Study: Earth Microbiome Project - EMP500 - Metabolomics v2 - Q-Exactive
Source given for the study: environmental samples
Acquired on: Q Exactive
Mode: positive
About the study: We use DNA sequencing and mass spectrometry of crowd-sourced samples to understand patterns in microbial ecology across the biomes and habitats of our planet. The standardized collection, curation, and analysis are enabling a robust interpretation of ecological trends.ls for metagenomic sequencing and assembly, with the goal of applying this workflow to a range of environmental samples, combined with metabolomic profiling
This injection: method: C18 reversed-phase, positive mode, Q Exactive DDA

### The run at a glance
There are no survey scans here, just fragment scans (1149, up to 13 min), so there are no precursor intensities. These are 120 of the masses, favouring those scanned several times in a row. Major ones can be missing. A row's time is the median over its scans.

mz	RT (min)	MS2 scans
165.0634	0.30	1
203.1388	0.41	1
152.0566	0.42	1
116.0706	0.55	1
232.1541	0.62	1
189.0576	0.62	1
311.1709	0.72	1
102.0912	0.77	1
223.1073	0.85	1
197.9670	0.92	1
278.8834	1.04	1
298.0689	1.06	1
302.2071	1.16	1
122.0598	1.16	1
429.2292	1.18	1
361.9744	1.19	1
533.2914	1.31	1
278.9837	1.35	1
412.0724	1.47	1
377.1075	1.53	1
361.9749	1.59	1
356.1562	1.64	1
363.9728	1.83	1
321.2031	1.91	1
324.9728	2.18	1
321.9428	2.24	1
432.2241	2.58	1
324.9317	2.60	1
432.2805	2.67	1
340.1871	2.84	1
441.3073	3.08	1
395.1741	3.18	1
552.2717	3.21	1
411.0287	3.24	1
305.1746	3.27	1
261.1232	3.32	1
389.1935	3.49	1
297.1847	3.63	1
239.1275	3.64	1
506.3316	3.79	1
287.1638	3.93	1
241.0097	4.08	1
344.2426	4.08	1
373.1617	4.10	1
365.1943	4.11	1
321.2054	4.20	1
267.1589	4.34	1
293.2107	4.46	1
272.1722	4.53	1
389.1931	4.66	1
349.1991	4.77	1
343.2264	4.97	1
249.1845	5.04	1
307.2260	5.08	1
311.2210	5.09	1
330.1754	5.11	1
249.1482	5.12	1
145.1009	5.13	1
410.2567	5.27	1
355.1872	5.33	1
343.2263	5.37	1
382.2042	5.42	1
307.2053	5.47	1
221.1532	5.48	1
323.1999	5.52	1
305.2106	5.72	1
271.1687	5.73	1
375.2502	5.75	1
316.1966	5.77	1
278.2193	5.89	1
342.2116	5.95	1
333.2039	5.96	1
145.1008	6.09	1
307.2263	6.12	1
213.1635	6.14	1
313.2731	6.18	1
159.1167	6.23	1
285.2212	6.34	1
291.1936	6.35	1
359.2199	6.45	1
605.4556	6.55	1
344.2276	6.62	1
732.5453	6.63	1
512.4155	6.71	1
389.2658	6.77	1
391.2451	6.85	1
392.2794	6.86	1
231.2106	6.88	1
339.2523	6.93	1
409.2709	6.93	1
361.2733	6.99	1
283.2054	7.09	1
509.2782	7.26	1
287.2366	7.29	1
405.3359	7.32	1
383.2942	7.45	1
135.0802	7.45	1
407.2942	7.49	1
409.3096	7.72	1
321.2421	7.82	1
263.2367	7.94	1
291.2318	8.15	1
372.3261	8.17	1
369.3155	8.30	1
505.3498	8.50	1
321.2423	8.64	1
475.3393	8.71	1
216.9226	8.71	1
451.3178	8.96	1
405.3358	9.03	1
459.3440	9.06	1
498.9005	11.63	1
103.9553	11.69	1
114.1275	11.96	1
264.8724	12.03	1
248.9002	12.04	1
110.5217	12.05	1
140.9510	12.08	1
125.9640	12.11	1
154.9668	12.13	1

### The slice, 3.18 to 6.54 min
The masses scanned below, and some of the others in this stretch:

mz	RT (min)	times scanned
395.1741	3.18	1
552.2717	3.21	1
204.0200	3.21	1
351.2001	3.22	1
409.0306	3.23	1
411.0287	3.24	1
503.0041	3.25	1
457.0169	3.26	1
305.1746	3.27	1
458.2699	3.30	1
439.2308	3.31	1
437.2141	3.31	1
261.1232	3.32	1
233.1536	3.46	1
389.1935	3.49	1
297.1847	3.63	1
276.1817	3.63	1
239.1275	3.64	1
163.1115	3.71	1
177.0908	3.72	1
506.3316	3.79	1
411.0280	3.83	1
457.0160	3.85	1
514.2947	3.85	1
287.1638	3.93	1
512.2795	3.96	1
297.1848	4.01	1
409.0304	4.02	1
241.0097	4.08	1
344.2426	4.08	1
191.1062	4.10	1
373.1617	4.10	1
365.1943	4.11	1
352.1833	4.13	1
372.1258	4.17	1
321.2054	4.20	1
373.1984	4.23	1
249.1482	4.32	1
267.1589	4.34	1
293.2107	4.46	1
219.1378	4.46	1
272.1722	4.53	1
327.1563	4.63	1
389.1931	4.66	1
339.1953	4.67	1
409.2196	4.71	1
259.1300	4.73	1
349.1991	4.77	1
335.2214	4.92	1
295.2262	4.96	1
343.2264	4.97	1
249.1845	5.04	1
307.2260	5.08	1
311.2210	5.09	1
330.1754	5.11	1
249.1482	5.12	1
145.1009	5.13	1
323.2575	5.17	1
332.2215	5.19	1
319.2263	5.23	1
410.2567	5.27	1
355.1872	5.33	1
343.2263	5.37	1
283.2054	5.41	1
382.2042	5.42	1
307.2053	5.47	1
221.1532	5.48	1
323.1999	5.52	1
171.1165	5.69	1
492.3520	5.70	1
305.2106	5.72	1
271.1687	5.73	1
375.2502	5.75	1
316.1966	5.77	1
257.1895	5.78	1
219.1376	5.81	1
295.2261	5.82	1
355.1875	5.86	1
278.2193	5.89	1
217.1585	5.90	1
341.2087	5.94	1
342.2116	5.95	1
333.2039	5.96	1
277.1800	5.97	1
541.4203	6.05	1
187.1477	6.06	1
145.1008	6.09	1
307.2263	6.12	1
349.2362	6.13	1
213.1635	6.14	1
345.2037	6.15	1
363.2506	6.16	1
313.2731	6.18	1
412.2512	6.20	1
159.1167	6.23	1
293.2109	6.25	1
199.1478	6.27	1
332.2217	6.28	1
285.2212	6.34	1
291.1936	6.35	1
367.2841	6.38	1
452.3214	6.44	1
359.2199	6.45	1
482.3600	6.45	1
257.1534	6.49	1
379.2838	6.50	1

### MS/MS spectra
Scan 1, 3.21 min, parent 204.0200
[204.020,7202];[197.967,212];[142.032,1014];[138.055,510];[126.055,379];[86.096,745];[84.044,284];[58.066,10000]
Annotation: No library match. No formula scored well.

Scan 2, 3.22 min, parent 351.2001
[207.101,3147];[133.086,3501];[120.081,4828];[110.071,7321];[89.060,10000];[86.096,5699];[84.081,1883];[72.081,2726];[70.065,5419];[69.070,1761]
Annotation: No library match. No formula scored well. Low-mass fragments fit 133.086 C6H13O3+, 120.081 C8H10N+, 110.071 C5H8N3+, 89.060 C4H9O2+, 86.096 C5H12N+, 84.081 C5H10N+, 72.081 C4H10N+, 70.065 C4H8N+, 69.070 C5H9+.

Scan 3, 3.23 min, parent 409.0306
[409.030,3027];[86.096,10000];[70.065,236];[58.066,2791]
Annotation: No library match. Formula candidates: C11H15N4O9P2+, score 0.62; C20H13N2O4S2+, score 0.32. Top candidate: [M+H]+ of C11H14N4O9P2. Under C11H15N4O9P2+: assigned ions: 86.096 C5H12N+, 58.066 C3H8N+.

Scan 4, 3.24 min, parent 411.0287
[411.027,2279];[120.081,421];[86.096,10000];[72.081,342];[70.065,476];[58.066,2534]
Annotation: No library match. Formula candidates: C11H17N4O7P2S+, score 0.08. Low-mass fragments fit 86.096 C5H12N+, 58.066 C3H8N+.

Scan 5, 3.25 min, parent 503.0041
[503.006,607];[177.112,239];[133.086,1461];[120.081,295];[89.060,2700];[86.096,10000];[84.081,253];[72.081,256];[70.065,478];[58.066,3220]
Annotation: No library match. Formula candidates: C12H17N4O12P2S+, score 0.14. Low-mass fragments fit 133.086 C6H13O3+, 89.060 C4H9O2+, 86.096 C5H12N+, 58.066 C3H8N+.

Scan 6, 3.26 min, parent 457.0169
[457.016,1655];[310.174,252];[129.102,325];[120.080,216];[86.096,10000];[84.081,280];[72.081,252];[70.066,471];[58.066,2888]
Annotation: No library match. No formula scored well. Low-mass fragments fit 86.096 C5H12N+, 58.066 C3H8N+.

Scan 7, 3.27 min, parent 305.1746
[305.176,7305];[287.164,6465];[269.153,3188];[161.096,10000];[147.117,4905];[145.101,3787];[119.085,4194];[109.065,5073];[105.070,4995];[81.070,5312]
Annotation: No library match. No formula scored well. Losses from the precursor: H2O to 287.164, 2 H2O to 269.153. Low-mass fragments fit 147.117 C11H15+, 145.101 C11H13+, 119.085 C9H11+, 109.065 C7H9O+, 105.070 C8H9+, 81.070 C6H9+.

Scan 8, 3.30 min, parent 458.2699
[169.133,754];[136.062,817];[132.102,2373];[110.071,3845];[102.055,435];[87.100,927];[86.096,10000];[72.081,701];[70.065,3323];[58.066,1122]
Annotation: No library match. No formula scored well. Low-mass fragments fit 169.133 C9H17N2O+, 136.062 C5H6N5+, 132.102 C6H14NO2+, 110.071 C5H8N3+, 86.096 C5H12N+, 72.081 C4H10N+, 70.065 C4H8N+, 58.066 C3H8N+.

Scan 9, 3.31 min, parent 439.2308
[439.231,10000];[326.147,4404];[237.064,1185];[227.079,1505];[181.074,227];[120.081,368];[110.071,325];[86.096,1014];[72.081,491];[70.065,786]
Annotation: Tentatively CC(C)CC(NC(=O)C(N)C(C)C)C(=O)NC(Cc1c[nH]c2ccccc12)C(=O)O or a related isomer (C22H32N4O4, [M+Na]+). This ion alone may not settle the call.
Peak assignments: 439.231 = C22H32N4NaO4+ (precursor); 326.147 = C16H21N3NaO3+ (C6H11NO lost); 237.064 = C12H10N2NaO2+; 227.079 = C11H12N2NaO2+; 181.074 = C10H10N2Na+; 120.081 = C8H10N+; 110.071 = C5H8N3+; 86.096 = C5H12N+; 72.081 = C4H10N+; 70.065 = C4H8N+

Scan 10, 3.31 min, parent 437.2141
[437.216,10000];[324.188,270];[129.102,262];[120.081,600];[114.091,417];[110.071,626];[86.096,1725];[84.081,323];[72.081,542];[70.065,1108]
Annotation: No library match. No formula scored well. Low-mass fragments fit 129.102 C6H13N2O+, 120.081 C8H10N+, 114.091 C6H12NO+, 110.071 C5H8N3+, 86.096 C5H12N+, 84.081 C5H10N+, 72.081 C4H10N+, 70.065 C4H8N+.

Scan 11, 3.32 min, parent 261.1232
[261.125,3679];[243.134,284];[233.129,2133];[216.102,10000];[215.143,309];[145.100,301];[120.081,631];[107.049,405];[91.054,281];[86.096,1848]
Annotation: Tentatively cyclo(tyrosyl-prolyl), O=C1NC(Cc2ccc(O)cc2)C(=O)N2CCCC12 or a related isomer (C14H16N2O3, [M+H]+).
Peak assignments: 261.125 = C14H17N2O3+ (precursor); 233.129 = C13H17N2O2+ (CO lost); 216.102 = C13H14NO2+ (CH3NO lost); 120.081 = C8H10N+ (C6H7NO3 lost); 107.049 = C7H7O+ (C7H10N2O2 lost); 86.096 = C5H12N+ (C9H5NO3 lost)

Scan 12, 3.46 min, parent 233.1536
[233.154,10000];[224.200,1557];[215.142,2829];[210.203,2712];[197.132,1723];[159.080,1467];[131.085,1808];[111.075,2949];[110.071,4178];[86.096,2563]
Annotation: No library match. No formula scored well. Losses from the precursor: H2O to 215.142, 2 H2O to 197.132. Low-mass fragments fit 131.085 C10H11+, 86.096 C5H12N+.

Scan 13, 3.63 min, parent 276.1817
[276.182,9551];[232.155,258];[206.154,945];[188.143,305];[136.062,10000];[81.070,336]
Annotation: Best ion formula, uncertain: C14H22N5O+.
Peak assignments: 276.182 = C14H22N5O+ (precursor); 136.062 = C5H6N5+ (C9H16O lost)
Chance of each structure for C14H21N5O [M+H]+: 3-(6-aminopurin-9-yl)non-5-en-2-ol, CCCC=CCC(C(C)O)n1cnc2c(N)ncnc21 0.17; none of these 0.83

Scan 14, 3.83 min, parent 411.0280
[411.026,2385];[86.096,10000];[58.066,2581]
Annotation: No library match. Formula candidates: C10H16KN2O13+, score 0.10. Low-mass fragments fit 86.096 C5H12N+, 58.066 C3H8N+.

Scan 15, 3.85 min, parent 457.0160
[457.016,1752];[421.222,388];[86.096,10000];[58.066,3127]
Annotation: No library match. Formula candidates: C11H15N4O12P2+, score 0.23; C20H13N2O7S2+, score 0.14. Low-mass fragments fit 86.096 C5H12N+, 58.066 C3H8N+.

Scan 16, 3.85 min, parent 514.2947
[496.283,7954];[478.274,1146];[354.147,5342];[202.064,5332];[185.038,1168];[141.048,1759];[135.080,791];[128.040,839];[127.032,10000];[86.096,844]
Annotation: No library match. Formula candidates: C25H44N3O6S+, score 0.30. Losses from the precursor: 2 H2O to 478.274. Low-mass fragments fit 135.080 C9H11O+, 86.096 C5H12N+.

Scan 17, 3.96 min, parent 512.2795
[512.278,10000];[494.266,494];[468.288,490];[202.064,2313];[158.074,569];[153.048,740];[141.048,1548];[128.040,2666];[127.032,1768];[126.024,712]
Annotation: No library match. No formula scored well. Losses from the precursor: CO2 to 468.288.

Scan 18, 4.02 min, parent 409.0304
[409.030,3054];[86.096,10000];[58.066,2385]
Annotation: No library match. Formula candidates: C20H13N2O4S2+, score 0.24; C18H19BrClN2O2+, score 0.17. Low-mass fragments fit 86.096 C5H12N+, 58.066 C3H8N+.

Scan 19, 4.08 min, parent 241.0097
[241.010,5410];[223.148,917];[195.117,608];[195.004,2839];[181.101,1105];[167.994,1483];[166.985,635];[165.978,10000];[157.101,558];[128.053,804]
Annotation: Ion C9H9N2O2S2+, likely [M+H]+ of C9H8N2O2S2; structure open.
Peak assignments: 241.010 = C9H9N2O2S2+ (precursor); 195.004 = C8H7N2S2+ (CH2O2 lost); 167.994 = C7H6NS2+ (C2H3NO2 lost); 165.978 = C7H4NS2+ (C2H5NO2 lost)

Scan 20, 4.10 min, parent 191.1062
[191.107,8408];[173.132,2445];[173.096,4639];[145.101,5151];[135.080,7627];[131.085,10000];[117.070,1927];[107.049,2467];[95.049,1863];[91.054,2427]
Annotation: Likely CCC=Cc1oc(O)c2c1CCC=C2 (C12H14O2, [M+H]+).
Peak assignments: 191.107 = C12H15O2+ (precursor); 173.096 = C12H13O+ (H2O lost); 145.101 = C11H13+ (CH2O2 lost); 135.080 = C9H11O+ (C3H4O lost); 131.085 = C10H11+ (C2H4O2 lost); 117.070 = C9H9+ (C3H6O2 lost); 107.049 = C7H7O+ (C5H8O lost); 95.049 = C6H7O+ (C6H8O lost); 91.054 = C7H7+ (C5H8O2 lost)
Chance of each structure for C12H14O2 [M+H]+: CCC=Cc1oc(O)c2c1CCC=C2 0.71; none of these 0.29

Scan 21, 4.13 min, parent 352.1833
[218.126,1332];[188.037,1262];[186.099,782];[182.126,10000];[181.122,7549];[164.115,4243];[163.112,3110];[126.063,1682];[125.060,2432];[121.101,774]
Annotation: Best ion formula, uncertain: C19H27O6+. What was isolated is the M+1 isotope of that ion.

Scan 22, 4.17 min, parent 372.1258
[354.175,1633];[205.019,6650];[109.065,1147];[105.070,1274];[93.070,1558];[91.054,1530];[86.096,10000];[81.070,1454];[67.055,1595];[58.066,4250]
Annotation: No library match. Formula candidates: C20H22NO4S+, score 0.52; C14H23NNaO9+, score 0.37. Top candidate: [M+H]+ of C20H21NO4S. Under C20H22NO4S+: fragment formulas: 109.065 C7H9O+, 105.070 C8H9+, 93.070 C7H9+, 91.054 C7H7+, 86.096 C5H12N+, 81.070 C6H9+, 67.055 C5H7+, 58.066 C3H8N+.

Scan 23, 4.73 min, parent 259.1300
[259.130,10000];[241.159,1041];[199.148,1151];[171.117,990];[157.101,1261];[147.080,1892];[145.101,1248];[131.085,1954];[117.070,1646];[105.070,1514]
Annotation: Ion C14H20NaO3+, likely [M+Na]+ of C14H20O3; structure open.
Peak assignments: 259.130 = C14H20NaO3+ (precursor); 171.117 = C13H15+; 157.101 = C12H13+; 147.080 = C10H11O+ (C4H9NaO2 lost); 145.101 = C11H13+ (C3H7NaO3 lost); 131.085 = C10H11+ (C4H9NaO3 lost); 117.070 = C9H9+ (C5H11NaO3 lost); 105.070 = C8H9+ (C6H11NaO3 lost)

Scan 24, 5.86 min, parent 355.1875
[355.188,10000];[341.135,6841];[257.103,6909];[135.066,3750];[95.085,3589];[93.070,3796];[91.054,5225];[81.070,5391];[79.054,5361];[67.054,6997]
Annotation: Ion C20H28NaO4+, likely [M+Na]+ of C20H28O4; structure open.
Peak assignments: 355.188 = C20H28NaO4+ (precursor); 95.085 = C7H11+; 93.070 = C7H9+; 91.054 = C7H7+; 81.070 = C6H9+; 79.054 = C6H7+; 67.054 = C5H7+

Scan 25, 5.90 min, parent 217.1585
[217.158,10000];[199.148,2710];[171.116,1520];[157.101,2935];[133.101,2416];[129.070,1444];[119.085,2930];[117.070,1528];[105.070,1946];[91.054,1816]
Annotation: The ion is C15H21O+.
Peak assignments: 217.158 = C15H21O+ (precursor); 199.148 = C15H19+ (H2O lost); 171.116 = C13H15+ (C2H6O lost); 157.101 = C12H13+ (C3H8O lost); 133.101 = C10H13+ (C5H8O lost); 129.070 = C10H9+ (C5H12O lost); 119.085 = C9H11+ (C6H10O lost); 117.070 = C9H9+ (C6H12O lost); 105.070 = C8H9+ (C7H12O lost); 91.054 = C7H7+ (C8H14O lost)

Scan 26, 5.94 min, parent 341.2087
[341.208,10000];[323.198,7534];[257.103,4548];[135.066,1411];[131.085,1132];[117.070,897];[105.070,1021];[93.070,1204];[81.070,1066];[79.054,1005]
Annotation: The ion is C20H30NaO3+. This ion alone may not settle the call.
Peak assignments: 341.208 = C20H30NaO3+ (precursor); 323.198 = C20H28NaO2+ (H2O lost); 131.085 = C10H11+; 117.070 = C9H9+; 105.070 = C8H9+; 93.070 = C7H9+; 81.070 = C6H9+; 79.054 = C6H7+

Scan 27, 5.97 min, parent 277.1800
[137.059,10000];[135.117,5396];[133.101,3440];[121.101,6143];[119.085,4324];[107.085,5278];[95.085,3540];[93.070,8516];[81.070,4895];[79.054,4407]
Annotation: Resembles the [M+H-H2O]+ spectrum of FA 18:4;O (m/z 275.2006); the precursor differs by +O -CH2. That gives C17H25O3+. Treat the relationship as a lead only.
Peak assignments: 137.059 = C8H9O2+ (C9H16O lost); 135.117 = C10H15+ (C7H10O3 lost); 133.101 = C10H13+ (C7H12O3 lost); 121.101 = C9H13+ (C8H12O3 lost); 119.085 = C9H11+ (C8H14O3 lost); 107.085 = C8H11+ (C9H14O3 lost); 95.085 = C7H11+ (C10H14O3 lost); 93.070 = C7H9+ (C10H16O3 lost); 81.070 = C6H9+ (C11H16O3 lost); 79.054 = C6H7+ (C11H18O3 lost)

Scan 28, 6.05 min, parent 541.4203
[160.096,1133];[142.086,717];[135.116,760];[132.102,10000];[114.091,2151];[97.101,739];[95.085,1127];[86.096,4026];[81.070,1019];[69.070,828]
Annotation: Best ion formula, uncertain: C30H57N2O6+. Class: Carboxylic acids and derivatives.
Peak assignments: 160.096 = C7H14NO3+; 142.086 = C7H12NO2+; 135.116 = C10H15+; 132.102 = C6H14NO2+; 114.091 = C6H12NO+; 97.101 = C7H13+; 95.085 = C7H11+; 86.096 = C5H12N+; 81.070 = C6H9+; 69.070 = C5H9+

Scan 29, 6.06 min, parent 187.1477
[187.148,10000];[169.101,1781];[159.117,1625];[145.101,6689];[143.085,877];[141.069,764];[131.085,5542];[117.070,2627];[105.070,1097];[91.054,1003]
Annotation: The ion is C14H19+.
Peak assignments: 187.148 = C14H19+ (precursor); 159.117 = C12H15+ (C2H4 lost); 145.101 = C11H13+ (C3H6 lost); 143.085 = C11H11+ (C3H8 lost); 131.085 = C10H11+ (C4H8 lost); 117.070 = C9H9+ (C5H10 lost); 105.070 = C8H9+ (C6H10 lost); 91.054 = C7H7+ (C7H12 lost)

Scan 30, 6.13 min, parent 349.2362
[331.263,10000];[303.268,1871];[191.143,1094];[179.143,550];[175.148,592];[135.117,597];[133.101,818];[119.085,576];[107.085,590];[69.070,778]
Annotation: Best ion formula, uncertain: C19H34NaO4+. Some main peaks are unassigned, so the spectrum may be mixed.

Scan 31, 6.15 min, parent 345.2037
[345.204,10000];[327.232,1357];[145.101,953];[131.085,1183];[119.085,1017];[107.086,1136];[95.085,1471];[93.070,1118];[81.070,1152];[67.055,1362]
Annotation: Ion C19H30NaO4+, likely [M+Na]+ of C19H30O4; structure open. Class: Steroids and steroid derivatives.
Peak assignments: 345.204 = C19H30NaO4+ (precursor); 145.101 = C11H13+; 131.085 = C10H11+; 119.085 = C9H11+; 107.086 = C8H11+; 95.085 = C7H11+; 93.070 = C7H9+; 81.070 = C6H9+; 67.055 = C5H7+

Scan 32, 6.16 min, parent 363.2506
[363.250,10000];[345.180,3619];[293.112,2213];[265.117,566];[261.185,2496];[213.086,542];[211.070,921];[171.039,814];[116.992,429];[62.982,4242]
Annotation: Best ion formula, uncertain: C20H36NaO4+. This ion alone may not settle the call.

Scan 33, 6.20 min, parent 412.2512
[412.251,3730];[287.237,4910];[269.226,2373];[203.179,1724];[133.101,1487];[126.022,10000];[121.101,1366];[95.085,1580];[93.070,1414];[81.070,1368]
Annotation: [M+H]+ of FA 20:4 amide of taurine, C22H37NO4S; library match, given at the level the spectrum supports. Belongs to N-acyl amide.
Peak assignments: 412.251 = C22H38NO4S+ (precursor); 287.237 = C20H31O+ (C2H7NO3S lost); 269.226 = C20H29+; 203.179 = C15H23+; 133.101 = C10H13+; 126.022 = C2H8NO3S+; 121.101 = C9H13+; 95.085 = C7H11+; 93.070 = C7H9+; 81.070 = C6H9+

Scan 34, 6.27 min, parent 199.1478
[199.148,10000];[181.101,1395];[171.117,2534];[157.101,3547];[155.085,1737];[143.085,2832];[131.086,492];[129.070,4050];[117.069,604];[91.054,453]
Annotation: The ion is C15H19+.
Peak assignments: 199.148 = C15H19+ (precursor); 171.117 = C13H15+ (C2H4 lost); 157.101 = C12H13+ (C3H6 lost); 155.085 = C12H11+ (C3H8 lost); 143.085 = C11H11+ (C4H8 lost); 131.086 = C10H11+ (C5H8 lost); 129.070 = C10H9+ (C5H10 lost); 117.069 = C9H9+ (C6H10 lost); 91.054 = C7H7+ (C8H12 lost)

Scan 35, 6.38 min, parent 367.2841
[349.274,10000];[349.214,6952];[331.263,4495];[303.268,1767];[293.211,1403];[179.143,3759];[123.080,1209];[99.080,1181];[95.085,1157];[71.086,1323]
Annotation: Ion C22H39O4+, likely [M+H]+ of C22H38O4; structure open.
Peak assignments: 349.274 = C22H37O3+ (H2O lost); 331.263 = C22H35O2+ (2 H2O lost); 303.268 = C21H35O+ (CH2O2 + H2O lost); 293.211 = C18H29O3+ (C4H10O lost); 179.143 = C12H19O+ (C10H20O3 lost); 123.080 = C8H11O+; 99.080 = C6H11O+; 95.085 = C7H11+; 71.086 = C5H11+

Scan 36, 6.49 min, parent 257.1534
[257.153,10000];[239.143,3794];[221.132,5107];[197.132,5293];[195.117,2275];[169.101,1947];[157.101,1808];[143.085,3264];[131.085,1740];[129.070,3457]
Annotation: The ion is C17H21O2+.
Peak assignments: 257.153 = C17H21O2+ (precursor); 239.143 = C17H19O+ (H2O lost); 221.132 = C17H17+ (2 H2O lost); 197.132 = C15H17+ (C2H4O2 lost); 195.117 = C15H15+ (C2H6O2 lost); 169.101 = C13H13+ (C4H8O2 lost); 157.101 = C12H13+ (C5H8O2 lost); 143.085 = C11H11+ (C6H10O2 lost); 131.085 = C10H11+ (C7H10O2 lost); 129.070 = C10H9+ (C7H12O2 lost)

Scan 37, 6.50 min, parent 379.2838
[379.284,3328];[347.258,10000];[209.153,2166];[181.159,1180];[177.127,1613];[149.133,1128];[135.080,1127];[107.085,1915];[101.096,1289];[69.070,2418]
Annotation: The ion is C23H39O4+.
Peak assignments: 379.284 = C23H39O4+ (precursor); 347.258 = C22H35O3+ (CH4O lost); 209.153 = C13H21O2+ (C10H18O2 lost); 181.159 = C12H21O+ (C11H18O3 lost); 177.127 = C12H17O+; 149.133 = C11H17+; 135.080 = C9H11O+; 107.085 = C8H11+; 101.096 = C6H13O+; 69.070 = C5H9+

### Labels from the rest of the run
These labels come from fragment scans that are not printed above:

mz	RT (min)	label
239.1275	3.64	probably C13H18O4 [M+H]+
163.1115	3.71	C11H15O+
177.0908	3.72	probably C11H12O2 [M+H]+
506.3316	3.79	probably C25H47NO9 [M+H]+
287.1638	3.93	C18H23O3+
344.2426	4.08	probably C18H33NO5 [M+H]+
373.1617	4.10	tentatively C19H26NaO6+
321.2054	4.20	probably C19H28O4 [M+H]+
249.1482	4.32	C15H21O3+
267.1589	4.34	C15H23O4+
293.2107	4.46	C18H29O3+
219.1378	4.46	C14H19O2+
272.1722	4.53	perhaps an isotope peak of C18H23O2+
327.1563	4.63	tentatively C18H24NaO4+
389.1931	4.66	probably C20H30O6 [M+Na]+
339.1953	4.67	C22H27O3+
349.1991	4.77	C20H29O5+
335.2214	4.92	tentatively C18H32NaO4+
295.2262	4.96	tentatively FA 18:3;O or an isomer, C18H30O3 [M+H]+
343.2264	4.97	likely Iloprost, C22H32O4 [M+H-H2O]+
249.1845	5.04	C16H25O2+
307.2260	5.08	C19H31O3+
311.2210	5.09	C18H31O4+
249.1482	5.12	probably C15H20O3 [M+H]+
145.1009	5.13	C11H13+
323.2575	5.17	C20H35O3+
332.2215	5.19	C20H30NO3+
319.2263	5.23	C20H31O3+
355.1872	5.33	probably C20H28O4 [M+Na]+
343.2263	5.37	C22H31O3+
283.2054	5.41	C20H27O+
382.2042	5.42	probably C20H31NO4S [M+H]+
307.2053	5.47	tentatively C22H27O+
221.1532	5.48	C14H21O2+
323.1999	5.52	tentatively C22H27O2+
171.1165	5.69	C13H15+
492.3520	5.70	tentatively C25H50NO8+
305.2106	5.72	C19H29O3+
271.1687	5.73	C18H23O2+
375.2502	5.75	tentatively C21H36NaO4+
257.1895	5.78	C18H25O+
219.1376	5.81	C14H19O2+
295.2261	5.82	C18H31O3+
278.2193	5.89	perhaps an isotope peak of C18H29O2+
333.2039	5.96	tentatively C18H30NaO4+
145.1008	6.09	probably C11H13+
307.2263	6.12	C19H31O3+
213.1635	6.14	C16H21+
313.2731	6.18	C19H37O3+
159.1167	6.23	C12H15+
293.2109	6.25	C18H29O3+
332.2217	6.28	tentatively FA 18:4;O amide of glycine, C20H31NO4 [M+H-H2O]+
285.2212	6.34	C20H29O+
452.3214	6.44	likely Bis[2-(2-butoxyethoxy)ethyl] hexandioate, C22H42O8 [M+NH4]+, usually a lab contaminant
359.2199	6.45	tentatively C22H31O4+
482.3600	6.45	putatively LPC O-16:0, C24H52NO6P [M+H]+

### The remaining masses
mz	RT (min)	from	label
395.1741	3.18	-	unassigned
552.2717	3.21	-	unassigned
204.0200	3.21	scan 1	unassigned
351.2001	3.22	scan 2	unassigned
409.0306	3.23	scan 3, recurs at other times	unassigned (perhaps background, or a peak's tail)
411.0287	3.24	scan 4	unassigned
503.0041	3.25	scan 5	unassigned
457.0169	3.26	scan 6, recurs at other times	unassigned (perhaps background, or a peak's tail)
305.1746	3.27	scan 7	unassigned
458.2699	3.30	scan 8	unassigned
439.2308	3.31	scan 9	tentatively CC(C)CC(NC(=O)C(N)C(C)C)C(=O)NC(Cc1c[nH]c2ccccc12)C(=O)O or an isomer, C22H32N4O4 [M+Na]+
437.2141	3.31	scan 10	unassigned
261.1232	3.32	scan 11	tentatively cyclo(tyrosyl-prolyl) or an isomer, C14H16N2O3 [M+H]+
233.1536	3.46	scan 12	unassigned
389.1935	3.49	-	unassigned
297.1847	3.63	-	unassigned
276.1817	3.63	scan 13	tentatively C14H22N5O+
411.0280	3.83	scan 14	unassigned
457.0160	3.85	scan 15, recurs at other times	unassigned (perhaps background, or a peak's tail)
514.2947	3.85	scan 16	unassigned
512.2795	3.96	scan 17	unassigned
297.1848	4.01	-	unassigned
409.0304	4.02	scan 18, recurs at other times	unassigned (perhaps background, or a peak's tail)
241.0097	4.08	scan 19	probably C9H8N2O2S2 [M+H]+
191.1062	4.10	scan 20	likely CCC=Cc1oc(O)c2c1CCC=C2, C12H14O2 [M+H]+
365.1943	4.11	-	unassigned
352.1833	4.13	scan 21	perhaps an isotope peak of C19H27O6+
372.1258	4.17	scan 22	unassigned
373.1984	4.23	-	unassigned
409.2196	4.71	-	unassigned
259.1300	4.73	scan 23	probably C14H20O3 [M+Na]+
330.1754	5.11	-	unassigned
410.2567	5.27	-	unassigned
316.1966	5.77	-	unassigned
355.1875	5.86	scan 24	probably C20H28O4 [M+Na]+
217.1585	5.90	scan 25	C15H21O+
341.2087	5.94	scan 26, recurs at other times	probably C20H30NaO3+ (perhaps background, or a peak's tail)
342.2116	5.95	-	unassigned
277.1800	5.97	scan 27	C17H25O3+
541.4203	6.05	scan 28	tentatively C30H57N2O6+
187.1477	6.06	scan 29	C14H19+
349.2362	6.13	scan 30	tentatively C19H34NaO4+ (the spectrum may be mixed)
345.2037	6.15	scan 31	probably C19H30O4 [M+Na]+
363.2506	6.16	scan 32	tentatively C20H36NaO4+
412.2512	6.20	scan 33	putatively FA 20:4 amide of taurine, C22H37NO4S [M+H]+
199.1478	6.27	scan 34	C15H19+
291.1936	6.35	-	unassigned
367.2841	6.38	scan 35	probably C22H38O4 [M+H]+
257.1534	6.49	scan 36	C17H21O2+
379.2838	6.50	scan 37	C23H39O4+